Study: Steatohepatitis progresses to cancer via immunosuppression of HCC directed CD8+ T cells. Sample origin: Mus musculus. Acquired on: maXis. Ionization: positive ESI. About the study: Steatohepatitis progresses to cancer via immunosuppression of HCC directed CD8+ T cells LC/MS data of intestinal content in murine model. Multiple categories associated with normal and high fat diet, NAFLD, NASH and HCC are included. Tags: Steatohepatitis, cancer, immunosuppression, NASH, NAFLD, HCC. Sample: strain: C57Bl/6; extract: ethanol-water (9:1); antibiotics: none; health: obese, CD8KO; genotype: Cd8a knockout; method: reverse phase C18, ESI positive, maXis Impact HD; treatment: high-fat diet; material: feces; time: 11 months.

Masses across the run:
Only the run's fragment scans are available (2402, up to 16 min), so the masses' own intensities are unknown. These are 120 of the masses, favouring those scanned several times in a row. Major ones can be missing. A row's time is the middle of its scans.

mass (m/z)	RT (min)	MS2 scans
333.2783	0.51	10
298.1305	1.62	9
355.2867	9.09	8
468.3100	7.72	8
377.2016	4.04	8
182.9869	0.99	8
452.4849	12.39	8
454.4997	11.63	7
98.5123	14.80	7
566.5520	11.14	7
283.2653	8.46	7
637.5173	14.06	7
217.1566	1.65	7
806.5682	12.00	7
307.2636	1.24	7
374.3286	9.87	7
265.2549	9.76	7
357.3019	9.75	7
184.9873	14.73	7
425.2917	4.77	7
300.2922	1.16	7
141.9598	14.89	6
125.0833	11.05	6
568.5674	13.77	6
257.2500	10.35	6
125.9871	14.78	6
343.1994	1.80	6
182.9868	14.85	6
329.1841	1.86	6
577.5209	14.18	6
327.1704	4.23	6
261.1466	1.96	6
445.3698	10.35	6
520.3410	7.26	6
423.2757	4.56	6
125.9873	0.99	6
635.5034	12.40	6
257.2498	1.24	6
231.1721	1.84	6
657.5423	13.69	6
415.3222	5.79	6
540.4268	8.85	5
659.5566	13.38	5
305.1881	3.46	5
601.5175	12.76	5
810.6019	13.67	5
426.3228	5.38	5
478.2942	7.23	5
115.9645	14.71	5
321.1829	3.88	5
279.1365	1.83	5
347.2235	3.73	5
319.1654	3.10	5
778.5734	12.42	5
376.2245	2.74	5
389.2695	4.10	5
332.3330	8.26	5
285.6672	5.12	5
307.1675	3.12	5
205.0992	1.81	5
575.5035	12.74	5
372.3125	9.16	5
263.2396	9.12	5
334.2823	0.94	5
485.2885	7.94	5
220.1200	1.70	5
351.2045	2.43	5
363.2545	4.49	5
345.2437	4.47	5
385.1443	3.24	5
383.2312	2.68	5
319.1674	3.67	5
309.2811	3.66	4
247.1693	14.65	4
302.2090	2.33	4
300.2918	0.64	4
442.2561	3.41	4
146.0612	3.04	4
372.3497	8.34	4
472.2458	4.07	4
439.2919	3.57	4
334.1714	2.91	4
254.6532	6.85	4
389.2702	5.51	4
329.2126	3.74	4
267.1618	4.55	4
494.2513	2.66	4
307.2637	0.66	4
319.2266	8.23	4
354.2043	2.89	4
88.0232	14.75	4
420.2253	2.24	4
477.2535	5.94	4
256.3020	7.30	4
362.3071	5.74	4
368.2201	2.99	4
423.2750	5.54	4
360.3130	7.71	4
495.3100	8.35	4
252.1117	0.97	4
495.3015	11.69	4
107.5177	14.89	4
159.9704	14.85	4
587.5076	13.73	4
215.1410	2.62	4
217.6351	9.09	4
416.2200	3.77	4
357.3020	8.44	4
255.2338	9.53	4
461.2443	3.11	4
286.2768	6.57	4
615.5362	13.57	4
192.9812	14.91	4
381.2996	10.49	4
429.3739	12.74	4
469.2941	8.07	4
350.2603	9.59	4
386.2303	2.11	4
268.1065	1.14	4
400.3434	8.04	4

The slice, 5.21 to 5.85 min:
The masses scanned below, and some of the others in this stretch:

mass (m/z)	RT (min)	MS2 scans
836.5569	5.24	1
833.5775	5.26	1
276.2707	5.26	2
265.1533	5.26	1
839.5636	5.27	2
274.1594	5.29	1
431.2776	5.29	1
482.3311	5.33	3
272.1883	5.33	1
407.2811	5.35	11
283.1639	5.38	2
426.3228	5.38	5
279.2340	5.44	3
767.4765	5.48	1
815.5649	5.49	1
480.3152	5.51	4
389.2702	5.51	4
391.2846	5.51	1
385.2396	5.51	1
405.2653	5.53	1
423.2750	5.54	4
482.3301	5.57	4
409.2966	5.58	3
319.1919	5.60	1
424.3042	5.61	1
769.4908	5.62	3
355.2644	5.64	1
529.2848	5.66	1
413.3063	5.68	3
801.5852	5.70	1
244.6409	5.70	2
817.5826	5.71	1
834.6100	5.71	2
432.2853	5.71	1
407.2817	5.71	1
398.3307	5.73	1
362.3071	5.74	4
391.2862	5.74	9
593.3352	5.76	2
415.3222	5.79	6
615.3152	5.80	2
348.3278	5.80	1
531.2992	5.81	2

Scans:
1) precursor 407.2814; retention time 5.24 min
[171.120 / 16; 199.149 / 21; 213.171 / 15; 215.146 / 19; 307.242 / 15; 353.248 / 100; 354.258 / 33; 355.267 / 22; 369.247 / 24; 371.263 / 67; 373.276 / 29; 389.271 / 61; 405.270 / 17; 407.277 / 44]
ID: Ion formula probably C24H39O5+.
Assigned peaks: 199.149 C15H19+; 215.146 C15H19O+; 307.242 C23H31+; 353.248 C24H33O2+; 371.263 C24H35O3+; 389.271 C24H37O4+

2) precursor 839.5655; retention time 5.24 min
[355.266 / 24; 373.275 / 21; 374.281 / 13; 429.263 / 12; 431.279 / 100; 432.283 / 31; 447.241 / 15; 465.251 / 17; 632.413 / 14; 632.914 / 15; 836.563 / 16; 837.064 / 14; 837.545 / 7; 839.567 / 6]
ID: Ion formula probably C48H80NaO10+.

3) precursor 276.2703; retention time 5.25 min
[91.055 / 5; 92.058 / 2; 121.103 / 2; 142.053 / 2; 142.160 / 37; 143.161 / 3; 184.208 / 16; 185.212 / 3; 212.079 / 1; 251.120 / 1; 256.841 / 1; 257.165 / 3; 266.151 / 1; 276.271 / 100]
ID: Tentatively Benzyl-tributylammonium, CCCC[N+](CCCC)(CCCC)Cc1ccccc1 (C19H34N, [M]+). Likely class: Benzene and substituted derivatives.
Chance of each structure for C19H34N [M]+: Benzyl-tributylammonium, CCCC[N+](CCCC)(CCCC)Cc1ccccc1 (55%); other (45%)
Assigned peaks: 91.055 C7H7+; 121.103 C9H13+; 142.160 C9H20N+; 184.208 C12H26N+; 276.271 C19H34N+ precursor

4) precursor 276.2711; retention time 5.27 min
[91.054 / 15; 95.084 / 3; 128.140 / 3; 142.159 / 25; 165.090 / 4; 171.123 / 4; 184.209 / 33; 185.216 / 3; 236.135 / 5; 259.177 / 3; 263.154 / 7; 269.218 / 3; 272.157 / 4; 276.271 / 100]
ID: Ion formula probably C19H34N+.
Assigned peaks: 91.054 C7H7+; 95.084 C7H11+; 142.159 C9H20N+; 184.209 C12H26N+; 276.271 C19H34N+ precursor

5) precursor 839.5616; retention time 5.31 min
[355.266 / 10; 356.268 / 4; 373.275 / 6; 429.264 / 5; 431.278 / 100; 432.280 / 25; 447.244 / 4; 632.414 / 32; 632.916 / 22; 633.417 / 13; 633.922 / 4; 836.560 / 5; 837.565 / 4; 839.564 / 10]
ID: Ion formula C48H80NaO10+; adduct and structure open. Likely class: Steroids and steroid derivatives.
Assigned peaks: 447.244 C25H35O7+; 839.564 C48H80NaO10+ precursor

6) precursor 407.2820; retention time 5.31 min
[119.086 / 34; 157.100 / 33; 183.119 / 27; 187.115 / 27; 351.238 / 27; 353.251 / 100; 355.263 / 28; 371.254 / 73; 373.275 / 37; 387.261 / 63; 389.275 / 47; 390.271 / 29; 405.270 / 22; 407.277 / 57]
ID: Ion formula probably C24H39O5+.

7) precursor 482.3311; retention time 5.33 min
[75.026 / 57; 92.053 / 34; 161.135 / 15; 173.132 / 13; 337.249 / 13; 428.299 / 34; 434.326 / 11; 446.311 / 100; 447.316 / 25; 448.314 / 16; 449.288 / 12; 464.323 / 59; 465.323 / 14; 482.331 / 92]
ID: Tentatively CSCCNC(=O)CCC(C)C1CCC2C3C(O)CC4CC(O)CCC4(C)C3CC(O)C12C or a related isomer (C27H47NO4S, [M+H]+). A better scan would help confirm this.
Chance of each structure for C27H47NO4S [M+H]+: CSCCNC(=O)CCC(C)C1CCC2C3C(O)CC4CC(O)CCC4(C)C3CC(O)C12C (33%); CSCCNC(=O)CCC(C)C1CCC2C3C(O)C(O)C4CC(O)CCC4(C)C3CCC12C (10%); other (57%)
Assigned peaks: 75.026 C3H7S+; 92.053 C3H10NS+; 173.132 C13H17+; 428.299 C27H42NOS+; 434.326 C26H44NO4+; 446.311 C27H44NO2S+; 464.323 C27H46NO3S+; 482.331 C27H48NO4S+ precursor

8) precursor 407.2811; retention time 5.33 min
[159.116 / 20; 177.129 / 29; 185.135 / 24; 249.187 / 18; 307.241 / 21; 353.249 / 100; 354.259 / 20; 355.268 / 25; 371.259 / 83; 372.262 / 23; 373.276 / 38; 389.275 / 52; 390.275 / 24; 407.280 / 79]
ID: Ion formula probably C24H39O5+.
Assigned peaks: 159.116 C12H15+; 177.129 C12H17O+; 185.135 C14H17+; 249.187 C16H25O2+; 307.241 C23H31+; 353.249 C24H33O2+; 371.259 C24H35O3+; 407.280 C24H39O5+ precursor

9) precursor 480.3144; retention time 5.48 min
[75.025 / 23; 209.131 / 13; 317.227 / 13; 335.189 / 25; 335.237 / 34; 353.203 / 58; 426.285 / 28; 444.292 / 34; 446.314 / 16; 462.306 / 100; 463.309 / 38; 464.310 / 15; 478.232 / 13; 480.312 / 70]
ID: Tentatively CSCCNC(=O)CCC(C)C1CCC2C3C(=O)CC4CC(O)CCC4(C)C3CC(O)C12C or a related isomer (C27H45NO4S, [M+H]+).
Chance of each structure for C27H45NO4S [M+H]+: CSCCNC(=O)CCC(C)C1CCC2C3C(=O)CC4CC(O)CCC4(C)C3CC(O)C12C (42%); other (58%)
Assigned peaks: 75.025 C3H7S+; 209.131 C16H17+; 317.227 C24H29+; 335.237 C24H31O+; 426.285 C27H40NOS+; 444.292 C27H42NO2S+; 462.306 C27H44NO3S+; 480.312 C27H46NO4S+ precursor

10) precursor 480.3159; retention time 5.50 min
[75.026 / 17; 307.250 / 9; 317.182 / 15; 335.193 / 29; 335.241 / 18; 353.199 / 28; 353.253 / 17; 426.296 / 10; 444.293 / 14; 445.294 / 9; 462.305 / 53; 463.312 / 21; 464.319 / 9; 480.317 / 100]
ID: Ion formula probably C27H46NO4S+. A better scan would help confirm this.
Chance of each structure for C27H45NO4S [M+H]+: CSCCNC(=O)CCC(C)C1CCC2C3C(=O)CC4CC(O)CCC4(C)C3CC(O)C12C (10%); other (90%)
Assigned peaks: 75.026 C3H7S+; 307.250 C20H35S+; 444.293 C27H42NO2S+; 462.305 C27H44NO3S+; 480.317 C27H46NO4S+ precursor

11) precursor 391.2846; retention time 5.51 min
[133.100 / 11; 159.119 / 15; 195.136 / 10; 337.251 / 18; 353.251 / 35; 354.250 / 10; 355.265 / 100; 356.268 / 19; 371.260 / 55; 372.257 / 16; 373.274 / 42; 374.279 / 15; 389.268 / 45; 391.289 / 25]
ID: Ion formula C24H39O4+; adduct and structure open. Likely class: Steroids and steroid derivatives.
Assigned peaks: 133.100 C10H13+; 159.119 C12H15+; 337.251 C24H33O+; 355.265 C24H35O2+; 373.274 C24H37O3+; 391.289 C24H39O4+ precursor

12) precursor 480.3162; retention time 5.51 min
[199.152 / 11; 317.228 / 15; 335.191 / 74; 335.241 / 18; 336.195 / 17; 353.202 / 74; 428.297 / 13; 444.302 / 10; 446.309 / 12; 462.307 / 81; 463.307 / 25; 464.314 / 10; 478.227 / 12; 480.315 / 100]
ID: Tentatively CSCCNC(=O)CCC(C)C1CCC2C3C(=O)CC4CC(O)CCC4(C)C3CC(O)C12C or a related isomer (C27H45NO4S, [M+H]+).
Chance of each structure for C27H45NO4S [M+H]+: CSCCNC(=O)CCC(C)C1CCC2C3C(=O)CC4CC(O)CCC4(C)C3CC(O)C12C (42%); other (58%)
Assigned peaks: 199.152 C12H23S+; 462.307 C27H44NO3S+; 480.315 C27H46NO4S+ precursor

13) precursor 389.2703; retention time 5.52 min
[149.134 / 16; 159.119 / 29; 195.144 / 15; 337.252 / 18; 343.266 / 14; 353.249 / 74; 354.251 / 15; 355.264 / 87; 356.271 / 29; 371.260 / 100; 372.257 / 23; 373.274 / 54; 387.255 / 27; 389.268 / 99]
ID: Ion formula C24H37O4+; adduct and structure open.

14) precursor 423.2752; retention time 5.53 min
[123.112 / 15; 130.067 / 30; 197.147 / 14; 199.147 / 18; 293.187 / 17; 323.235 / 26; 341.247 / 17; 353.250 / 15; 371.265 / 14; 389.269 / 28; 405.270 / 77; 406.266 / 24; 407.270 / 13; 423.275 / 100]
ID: Ion formula C24H39O6+; adduct and structure open. A better scan would help confirm this.

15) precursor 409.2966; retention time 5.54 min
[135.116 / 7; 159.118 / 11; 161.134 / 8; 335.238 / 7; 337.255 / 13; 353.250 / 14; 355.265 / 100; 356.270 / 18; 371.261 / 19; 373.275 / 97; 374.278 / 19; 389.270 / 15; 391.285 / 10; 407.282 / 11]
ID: Likely Muricholic acid, CC(CCC(=O)O)C1CCC2C3C(O)C(O)C4CC(O)CCC4(C)C3CCC12C or a close isomer (C24H40O5, [M+H]+).
Chance of each structure for C24H40O5 [M+H]+: Muricholic acid, CC(CCC(=O)O)C1CCC2C3C(O)C(O)C4CC(O)CCC4(C)C3CCC12C (18%); 3alpha,11beta,12beta-Trihydroxy-5beta-cholan-24-oic Acid, CC(CCC(=O)O)C1CCC2C3CCC4CC(O)CCC4(C)C3C(O)C(O)C12C (4%); 3beta,5alpha,6beta-Trihydroxycholan-24-oic Acid, CC(CCC(=O)O)C1CCC2C3CC(O)C4(O)CC(O)CCC4(C)C3CCC12C (3%); other (75%)
Assigned peaks: 135.116 C10H15+; 159.118 C12H15+; 161.134 C12H17+; 337.255 C24H33O+; 355.265 C24H35O2+; 373.275 C24H37O3+; 391.285 C24H39O4+

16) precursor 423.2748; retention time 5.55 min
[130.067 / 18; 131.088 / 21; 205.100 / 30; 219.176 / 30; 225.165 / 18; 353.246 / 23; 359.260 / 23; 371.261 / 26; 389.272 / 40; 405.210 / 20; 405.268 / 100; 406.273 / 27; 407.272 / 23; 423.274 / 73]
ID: Ion formula probably C24H39O6+.
Chance of each structure for C24H38O6 [M+H]+: COC(=O)CCC(=O)C1CCC2C3C(O)CC4CC(O)CCC4(C)C3CC(O)C12C (14%); other (86%)
Assigned peaks: 131.088 C10H11+; 205.100 C16H13+; 219.176 C15H23O+; 225.165 C17H21+; 359.260 C23H35O3+; 405.268 C24H37O5+; 423.274 C24H39O6+ precursor

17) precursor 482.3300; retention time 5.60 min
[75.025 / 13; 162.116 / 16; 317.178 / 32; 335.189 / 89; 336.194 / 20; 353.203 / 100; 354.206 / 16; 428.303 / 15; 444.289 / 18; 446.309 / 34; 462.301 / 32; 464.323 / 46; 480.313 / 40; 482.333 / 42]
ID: Ion C27H48NO4S+, likely [M+H]+ of C27H47NO4S; structure open. A better scan would help confirm this.
Chance of each structure for C27H47NO4S [M+H]+: CSCCNC(=O)CCC(C)C1CCC2C3C(O)CC4CC(O)CCC4(C)C3CC(O)C12C (30%); CSCCNC(=O)CCC(C)C1CCC2C3C(O)C(O)C4CC(O)CCC4(C)C3CCC12C (9%); other (61%)
Assigned peaks: 75.025 C3H7S+; 317.178 C16H29O4S+; 428.303 C27H42NOS+; 446.309 C27H44NO2S+; 464.323 C27H46NO3S+; 482.333 C27H48NO4S+ precursor

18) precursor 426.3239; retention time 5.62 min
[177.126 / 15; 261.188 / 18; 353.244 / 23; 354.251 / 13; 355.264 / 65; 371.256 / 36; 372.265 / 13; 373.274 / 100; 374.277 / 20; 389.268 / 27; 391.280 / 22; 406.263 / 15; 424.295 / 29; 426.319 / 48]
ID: Tentatively cholic acid, CC(CCC(=O)O)C1CCC2C3C(O)CC4CC(O)CCC4(C)C3CC(O)C12C or a related isomer (C24H40O5, [M+NH4]+).

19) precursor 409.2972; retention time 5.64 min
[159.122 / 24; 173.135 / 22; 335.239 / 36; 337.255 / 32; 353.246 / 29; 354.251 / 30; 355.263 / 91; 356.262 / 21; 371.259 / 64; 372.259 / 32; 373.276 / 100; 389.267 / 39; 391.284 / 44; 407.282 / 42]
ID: Likely Muricholic acid, CC(CCC(=O)O)C1CCC2C3C(O)C(O)C4CC(O)CCC4(C)C3CCC12C or a close isomer (C24H40O5, [M+H]+).

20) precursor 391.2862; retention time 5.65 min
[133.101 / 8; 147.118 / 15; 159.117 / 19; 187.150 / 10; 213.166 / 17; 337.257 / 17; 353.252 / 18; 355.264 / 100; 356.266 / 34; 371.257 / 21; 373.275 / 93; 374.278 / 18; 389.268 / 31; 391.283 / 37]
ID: Ion formula C24H39O4+; adduct and structure open. Likely class: Steroids and steroid derivatives.
Chance of each structure: 3beta-Hydroxy-11-oxo-5beta-cholan-24-oic Acid, CC(CCC(=O)O)C1CCC2C3CCC4CC(O)CCC4(C)C3C(=O)CC12C as [M+H]+ (6%); cholic acid, CC(CCC(=O)O)C1CCC2C3C(O)CC4CC(O)CCC4(C)C3CC(O)C12C as [M+H-H2O]+ (4%); 3a,7k-chenodeoxy-cholic-acid, CC(CCC(=O)O)C1CCC2C3C(=O)CC4CC(O)CCC4(C)C3CCC12C as [M+H]+ (4%); other (86%)
Assigned peaks: 133.101 C10H13+; 147.118 C11H15+; 159.117 C12H15+; 187.150 C14H19+; 213.166 C16H21+; 337.257 C24H33O+; 355.264 C24H35O2+; 373.275 C24H37O3+; 391.283 C24H39O4+ precursor

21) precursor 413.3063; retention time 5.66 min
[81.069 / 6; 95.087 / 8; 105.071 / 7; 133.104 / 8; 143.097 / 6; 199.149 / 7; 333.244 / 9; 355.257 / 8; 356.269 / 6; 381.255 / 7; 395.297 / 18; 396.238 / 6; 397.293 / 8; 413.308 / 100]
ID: Ion formula probably C27H41O3+.

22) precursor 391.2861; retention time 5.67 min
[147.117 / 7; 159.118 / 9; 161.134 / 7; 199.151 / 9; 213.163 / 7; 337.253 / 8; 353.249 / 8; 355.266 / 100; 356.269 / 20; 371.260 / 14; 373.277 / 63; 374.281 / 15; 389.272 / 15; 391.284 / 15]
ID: Ion formula C24H39O4+; adduct and structure open. Likely class: Steroids and steroid derivatives.
Chance of each structure: 3beta-Hydroxy-11-oxo-5beta-cholan-24-oic Acid, CC(CCC(=O)O)C1CCC2C3CCC4CC(O)CCC4(C)C3C(=O)CC12C as [M+H]+ (6%); cholic acid, CC(CCC(=O)O)C1CCC2C3C(O)CC4CC(O)CCC4(C)C3CC(O)C12C as [M+H-H2O]+ (4%); 3a,7k-chenodeoxy-cholic-acid, CC(CCC(=O)O)C1CCC2C3C(=O)CC4CC(O)CCC4(C)C3CCC12C as [M+H]+ (4%); other (86%)
Assigned peaks: 147.117 C11H15+; 159.118 C12H15+; 161.134 C12H17+; 199.151 C15H19+; 213.163 C16H21+; 337.253 C24H33O+; 355.266 C24H35O2+; 373.277 C24H37O3+; 391.284 C24H39O4+ precursor

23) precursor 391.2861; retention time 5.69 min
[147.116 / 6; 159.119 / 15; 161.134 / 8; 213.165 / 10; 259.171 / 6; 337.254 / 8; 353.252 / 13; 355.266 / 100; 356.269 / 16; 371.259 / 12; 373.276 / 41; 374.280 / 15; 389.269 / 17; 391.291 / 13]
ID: Ion formula C24H39O4+; adduct and structure open. Likely class: Steroids and steroid derivatives.
Chance of each structure: 3beta-Hydroxy-11-oxo-5beta-cholan-24-oic Acid, CC(CCC(=O)O)C1CCC2C3CCC4CC(O)CCC4(C)C3C(=O)CC12C as [M+H]+ (6%); cholic acid, CC(CCC(=O)O)C1CCC2C3C(O)CC4CC(O)CCC4(C)C3CC(O)C12C as [M+H-H2O]+ (4%); 3a,7k-chenodeoxy-cholic-acid, CC(CCC(=O)O)C1CCC2C3C(=O)CC4CC(O)CCC4(C)C3CCC12C as [M+H]+ (4%); other (86%)
Assigned peaks: 147.116 C11H15+; 159.119 C12H15+; 161.134 C12H17+; 213.165 C16H21+; 259.171 C17H23O2+; 337.254 C24H33O+; 355.266 C24H35O2+; 373.276 C24H37O3+

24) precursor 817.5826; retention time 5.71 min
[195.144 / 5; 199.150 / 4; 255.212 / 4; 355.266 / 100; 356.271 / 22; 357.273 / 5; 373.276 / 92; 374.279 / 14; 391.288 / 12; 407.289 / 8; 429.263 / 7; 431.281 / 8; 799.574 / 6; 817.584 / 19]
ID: Ion formula C48H81O10+; adduct and structure open. Likely class: Steroids and steroid derivatives.
Assigned peaks: 199.150 C15H19+; 255.212 C19H27+; 355.266 C24H35O2+; 373.276 C24H37O3+; 391.288 C24H39O4+; 431.281 C26H39O5+; 799.574 C48H79O9+

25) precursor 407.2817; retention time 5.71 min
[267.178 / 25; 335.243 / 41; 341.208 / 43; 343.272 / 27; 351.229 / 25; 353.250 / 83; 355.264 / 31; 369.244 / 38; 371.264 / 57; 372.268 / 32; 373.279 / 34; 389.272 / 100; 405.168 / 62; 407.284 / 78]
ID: Ion formula probably C24H39O5+.

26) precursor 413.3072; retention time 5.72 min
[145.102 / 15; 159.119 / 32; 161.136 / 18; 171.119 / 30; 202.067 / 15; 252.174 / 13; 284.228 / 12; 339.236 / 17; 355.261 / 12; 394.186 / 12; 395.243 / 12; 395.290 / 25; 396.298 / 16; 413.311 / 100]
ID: Ion formula probably C27H41O3+. A better scan would help confirm this.

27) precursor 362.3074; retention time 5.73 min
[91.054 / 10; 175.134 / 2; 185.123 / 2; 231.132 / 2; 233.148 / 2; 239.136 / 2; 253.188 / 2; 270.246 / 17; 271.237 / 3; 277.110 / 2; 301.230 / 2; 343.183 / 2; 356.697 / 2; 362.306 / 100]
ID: Ion formula probably C23H40NO2+. A better scan would help confirm this.
Assigned peaks: 91.054 C7H7+; 270.246 C16H32NO2+; 362.306 C23H40NO2+ precursor

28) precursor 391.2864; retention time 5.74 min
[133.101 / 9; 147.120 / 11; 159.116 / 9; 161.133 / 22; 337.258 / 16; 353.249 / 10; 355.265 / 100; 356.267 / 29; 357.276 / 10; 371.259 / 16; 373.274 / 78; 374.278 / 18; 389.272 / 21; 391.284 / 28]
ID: Ion formula C24H39O4+; adduct and structure open. Likely class: Steroids and steroid derivatives.
Chance of each structure: 3beta-Hydroxy-11-oxo-5beta-cholan-24-oic Acid, CC(CCC(=O)O)C1CCC2C3CCC4CC(O)CCC4(C)C3C(=O)CC12C as [M+H]+ (6%); cholic acid, CC(CCC(=O)O)C1CCC2C3C(O)CC4CC(O)CCC4(C)C3CC(O)C12C as [M+H-H2O]+ (4%); 3a,7k-chenodeoxy-cholic-acid, CC(CCC(=O)O)C1CCC2C3C(=O)CC4CC(O)CCC4(C)C3CCC12C as [M+H]+ (4%); other (86%)
Assigned peaks: 133.101 C10H13+; 159.116 C12H15+; 161.133 C12H17+; 337.258 C24H33O+; 355.265 C24H35O2+; 373.274 C24H37O3+; 391.284 C24H39O4+ precursor

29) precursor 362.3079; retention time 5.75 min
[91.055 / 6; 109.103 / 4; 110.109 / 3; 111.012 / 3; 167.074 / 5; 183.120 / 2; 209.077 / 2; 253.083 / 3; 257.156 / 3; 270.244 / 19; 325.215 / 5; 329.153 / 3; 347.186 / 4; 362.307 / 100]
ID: Ion formula probably C23H40NO2+.

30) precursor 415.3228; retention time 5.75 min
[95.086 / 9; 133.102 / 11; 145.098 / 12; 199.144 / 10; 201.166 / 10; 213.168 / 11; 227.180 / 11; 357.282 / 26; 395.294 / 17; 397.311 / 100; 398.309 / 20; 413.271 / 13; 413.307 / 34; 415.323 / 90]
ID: Ion formula probably C27H43O3+.
Assigned peaks: 95.086 C7H11+; 133.102 C10H13+; 201.166 C15H21+; 227.180 C17H23+; 357.282 C24H37O2+; 397.311 C27H41O2+; 415.323 C27H43O3+ precursor

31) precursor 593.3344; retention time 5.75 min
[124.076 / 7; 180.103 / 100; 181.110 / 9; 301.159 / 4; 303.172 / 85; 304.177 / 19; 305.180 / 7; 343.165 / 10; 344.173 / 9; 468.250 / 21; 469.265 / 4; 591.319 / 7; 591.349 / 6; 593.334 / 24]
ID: Ion C33H45N4O6+, likely [M+H]+ of C33H44N4O6; structure open. Likely class: Tetrapyrroles and derivatives.
Chance of each structure for C33H44N4O6 [M+H]+: Urobilinogen, CCC1=C(C)C(Cc2[nH]c(Cc3[nH]c(CC4NC(=O)C(C)=C4CC)c(C)c3CCC(=O)O)c(CCC(=O)O)c2C)NC1=O (47%); CCC1=C(C)C(Cc2[nH]c(Cc3[nH]c(CC4NC(=O)C(CC)=C4C)c(C)c3CCC(=O)O)c(CCC(=O)O)c2C)NC1=O (14%); other (39%)
Assigned peaks: 124.076 C7H10NO+; 180.103 C10H14NO2+; 468.250 C26H34N3O5+; 593.334 C33H45N4O6+ precursor

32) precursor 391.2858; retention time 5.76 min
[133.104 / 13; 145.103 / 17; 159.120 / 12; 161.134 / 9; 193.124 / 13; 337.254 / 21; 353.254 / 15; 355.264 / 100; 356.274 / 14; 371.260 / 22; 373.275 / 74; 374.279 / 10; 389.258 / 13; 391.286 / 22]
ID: Ion formula C24H39O4+; adduct and structure open. Likely class: Steroids and steroid derivatives.
Chance of each structure: 3beta-Hydroxy-11-oxo-5beta-cholan-24-oic Acid, CC(CCC(=O)O)C1CCC2C3CCC4CC(O)CCC4(C)C3C(=O)CC12C as [M+H]+ (6%); cholic acid, CC(CCC(=O)O)C1CCC2C3C(O)CC4CC(O)CCC4(C)C3CC(O)C12C as [M+H-H2O]+ (4%); 3a,7k-chenodeoxy-cholic-acid, CC(CCC(=O)O)C1CCC2C3C(=O)CC4CC(O)CCC4(C)C3CCC12C as [M+H]+ (4%); other (86%)
Assigned peaks: 133.104 C10H13+; 145.103 C11H13+; 161.134 C12H17+; 193.124 C12H17O2+; 337.254 C24H33O+; 355.264 C24H35O2+; 373.275 C24H37O3+; 391.286 C24H39O4+ precursor

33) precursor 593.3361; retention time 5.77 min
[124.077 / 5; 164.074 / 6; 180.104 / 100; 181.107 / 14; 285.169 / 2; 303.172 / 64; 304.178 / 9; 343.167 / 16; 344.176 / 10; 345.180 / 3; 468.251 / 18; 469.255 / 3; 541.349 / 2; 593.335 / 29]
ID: Tentatively Urobilinogen, CCC1=C(C)C(Cc2[nH]c(Cc3[nH]c(CC4NC(=O)C(C)=C4CC)c(C)c3CCC(=O)O)c(CCC(=O)O)c2C)NC1=O (C33H44N4O6, [M+H]+). Likely class: Tetrapyrroles and derivatives.
Chance of each structure for C33H44N4O6 [M+H]+: Urobilinogen, CCC1=C(C)C(Cc2[nH]c(Cc3[nH]c(CC4NC(=O)C(C)=C4CC)c(C)c3CCC(=O)O)c(CCC(=O)O)c2C)NC1=O (69%); CCC1=C(C)C(Cc2[nH]c(Cc3[nH]c(CC4NC(=O)C(CC)=C4C)c(C)c3CCC(=O)O)c(CCC(=O)O)c2C)NC1=O (6%); other (25%)
Assigned peaks: 124.077 C7H10NO+; 180.104 C10H14NO2+; 303.172 C17H23N2O3+; 344.176 C22H22N3O+; 593.335 C33H45N4O6+ precursor

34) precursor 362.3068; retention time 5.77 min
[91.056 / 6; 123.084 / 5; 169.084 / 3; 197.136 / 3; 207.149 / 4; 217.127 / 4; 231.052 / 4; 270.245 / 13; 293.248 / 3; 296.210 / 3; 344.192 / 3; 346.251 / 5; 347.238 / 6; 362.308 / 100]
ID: Ion formula probably C23H40NO2+. A better scan would help confirm this.

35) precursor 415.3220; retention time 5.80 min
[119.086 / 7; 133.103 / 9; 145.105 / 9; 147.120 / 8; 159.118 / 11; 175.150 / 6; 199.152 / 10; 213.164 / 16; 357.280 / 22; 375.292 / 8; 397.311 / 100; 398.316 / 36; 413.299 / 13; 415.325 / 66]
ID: Likely trihydroxycholestanoic acid, CC(CCCC(C)C1CCC2C3C(O)CC4CC(O)CCC4(C)C3CC(O)C12C)C(=O)O or a close isomer (C27H46O5, [M+H-2H2O]+).
Chance of each structure for C27H46O5 [M+H-2H2O]+: trihydroxycholestanoic acid, CC(CCCC(C)C1CCC2C3C(O)CC4CC(O)CCC4(C)C3CC(O)C12C)C(=O)O (21%); CC(CCCC(C)C1CC(O)C2C3C(O)CC4CC(O)CCC4(C)C3CCC12C)C(=O)O (4%); CCC1C(O)C2C(CC(O)C3(C)C(C(C)CC(C)C(=O)O)CCC23)C2(C)CCC(O)CC12 (3%); other (72%)
Assigned peaks: 119.086 C9H11+; 133.103 C10H13+; 159.118 C12H15+; 175.150 C13H19+; 213.164 C16H21+; 357.280 C24H37O2+; 375.292 C24H39O3+; 397.311 C27H41O2+; 415.325 C27H43O3+ precursor

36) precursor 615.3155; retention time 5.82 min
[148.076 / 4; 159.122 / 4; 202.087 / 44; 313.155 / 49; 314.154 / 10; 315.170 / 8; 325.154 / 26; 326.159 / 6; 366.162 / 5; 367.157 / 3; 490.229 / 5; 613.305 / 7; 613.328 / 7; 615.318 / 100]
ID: Appears at about the same time as scan 33, and the two masses fit one molecule, C33H44N4O6, as [M+H]+ there and [M+Na]+ here. Tentatively Urobilinogen, CCC1=C(C)C(Cc2[nH]c(Cc3[nH]c(CC4NC(=O)C(C)=C4CC)c(C)c3CCC(=O)O)c(CCC(=O)O)c2C)NC1=O (C33H44N4O6, [M+Na]+). Likely class: Tetrapyrroles and derivatives.
Chance of each structure for C33H44N4O6 [M+Na]+: Urobilinogen, CCC1=C(C)C(Cc2[nH]c(Cc3[nH]c(CC4NC(=O)C(C)=C4CC)c(C)c3CCC(=O)O)c(CCC(=O)O)c2C)NC1=O (52%); CCC1=C(C)C(Cc2[nH]c(Cc3[nH]c(CC4NC(=O)C(CC)=C4C)c(C)c3CCC(=O)O)c(CCC(=O)O)c2C)NC1=O (16%); other (32%)
Assigned peaks: 148.076 C9H10NO+; 615.318 C33H44N4NaO6+ precursor

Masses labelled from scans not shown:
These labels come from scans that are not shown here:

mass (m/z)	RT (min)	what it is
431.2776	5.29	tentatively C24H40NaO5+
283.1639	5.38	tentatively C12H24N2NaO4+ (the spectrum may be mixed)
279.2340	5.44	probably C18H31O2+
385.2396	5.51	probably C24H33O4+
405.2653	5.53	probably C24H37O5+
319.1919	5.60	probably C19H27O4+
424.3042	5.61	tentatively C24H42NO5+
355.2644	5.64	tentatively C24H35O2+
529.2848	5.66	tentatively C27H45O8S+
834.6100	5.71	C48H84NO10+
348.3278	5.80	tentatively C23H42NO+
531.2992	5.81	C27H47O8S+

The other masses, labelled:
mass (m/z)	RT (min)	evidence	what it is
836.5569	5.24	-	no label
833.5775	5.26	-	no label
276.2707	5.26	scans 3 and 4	tentatively Benzyl-tributylammonium, C19H34N [M]+, usually a lab contaminant
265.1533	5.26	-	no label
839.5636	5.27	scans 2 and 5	tentatively C48H80NaO10+
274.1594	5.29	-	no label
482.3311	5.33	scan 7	tentatively CSCCNC(=O)CCC(C)C1CCC2C3C(O)CC4CC(O)CCC4(C)C3CC(O)C12C or an isomer, C27H47NO4S [M+H]+
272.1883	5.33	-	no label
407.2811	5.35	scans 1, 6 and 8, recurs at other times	tentatively C24H39O5+ (perhaps background, or a peak's tail)
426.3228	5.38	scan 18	tentatively cholic acid or an isomer, C24H40O5 [M+NH4]+
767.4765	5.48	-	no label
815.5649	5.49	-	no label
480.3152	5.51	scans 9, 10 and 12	tentatively CSCCNC(=O)CCC(C)C1CCC2C3C(=O)CC4CC(O)CCC4(C)C3CC(O)C12C or an isomer, C27H45NO4S [M+H]+
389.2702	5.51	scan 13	probably C24H37O4+
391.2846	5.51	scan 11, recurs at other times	C24H39O4+ (perhaps background, or a peak's tail)
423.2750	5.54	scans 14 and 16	probably C24H39O6+
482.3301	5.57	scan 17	probably C27H47NO4S [M+H]+
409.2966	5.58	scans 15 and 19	likely Muricholic acid or an isomer, C24H40O5 [M+H]+
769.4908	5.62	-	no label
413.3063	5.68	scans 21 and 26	tentatively C27H41O3+
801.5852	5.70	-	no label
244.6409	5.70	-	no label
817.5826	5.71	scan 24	C48H81O10+
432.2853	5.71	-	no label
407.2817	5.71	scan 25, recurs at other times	tentatively C24H39O5+ (perhaps background, or a peak's tail)
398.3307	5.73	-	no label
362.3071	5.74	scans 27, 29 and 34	tentatively C23H40NO2+
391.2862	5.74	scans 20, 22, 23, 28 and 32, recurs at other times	C24H39O4+ (perhaps background, or a peak's tail)
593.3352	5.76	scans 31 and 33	tentatively Urobilinogen, C33H44N4O6 [M+H]+
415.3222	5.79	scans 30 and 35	likely trihydroxycholestanoic acid or an isomer, C27H46O5 [M+H-2H2O]+
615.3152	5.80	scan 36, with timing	probably [M+Na]+ of the molecule that gives 593.3352 (tentatively Urobilinogen)

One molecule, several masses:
- At 5.76 min, 2 masses probably come from one molecule, tentatively Urobilinogen (C33H44N4O6): 593.3352 [M+H]+ and 615.3152 [M+Na]+.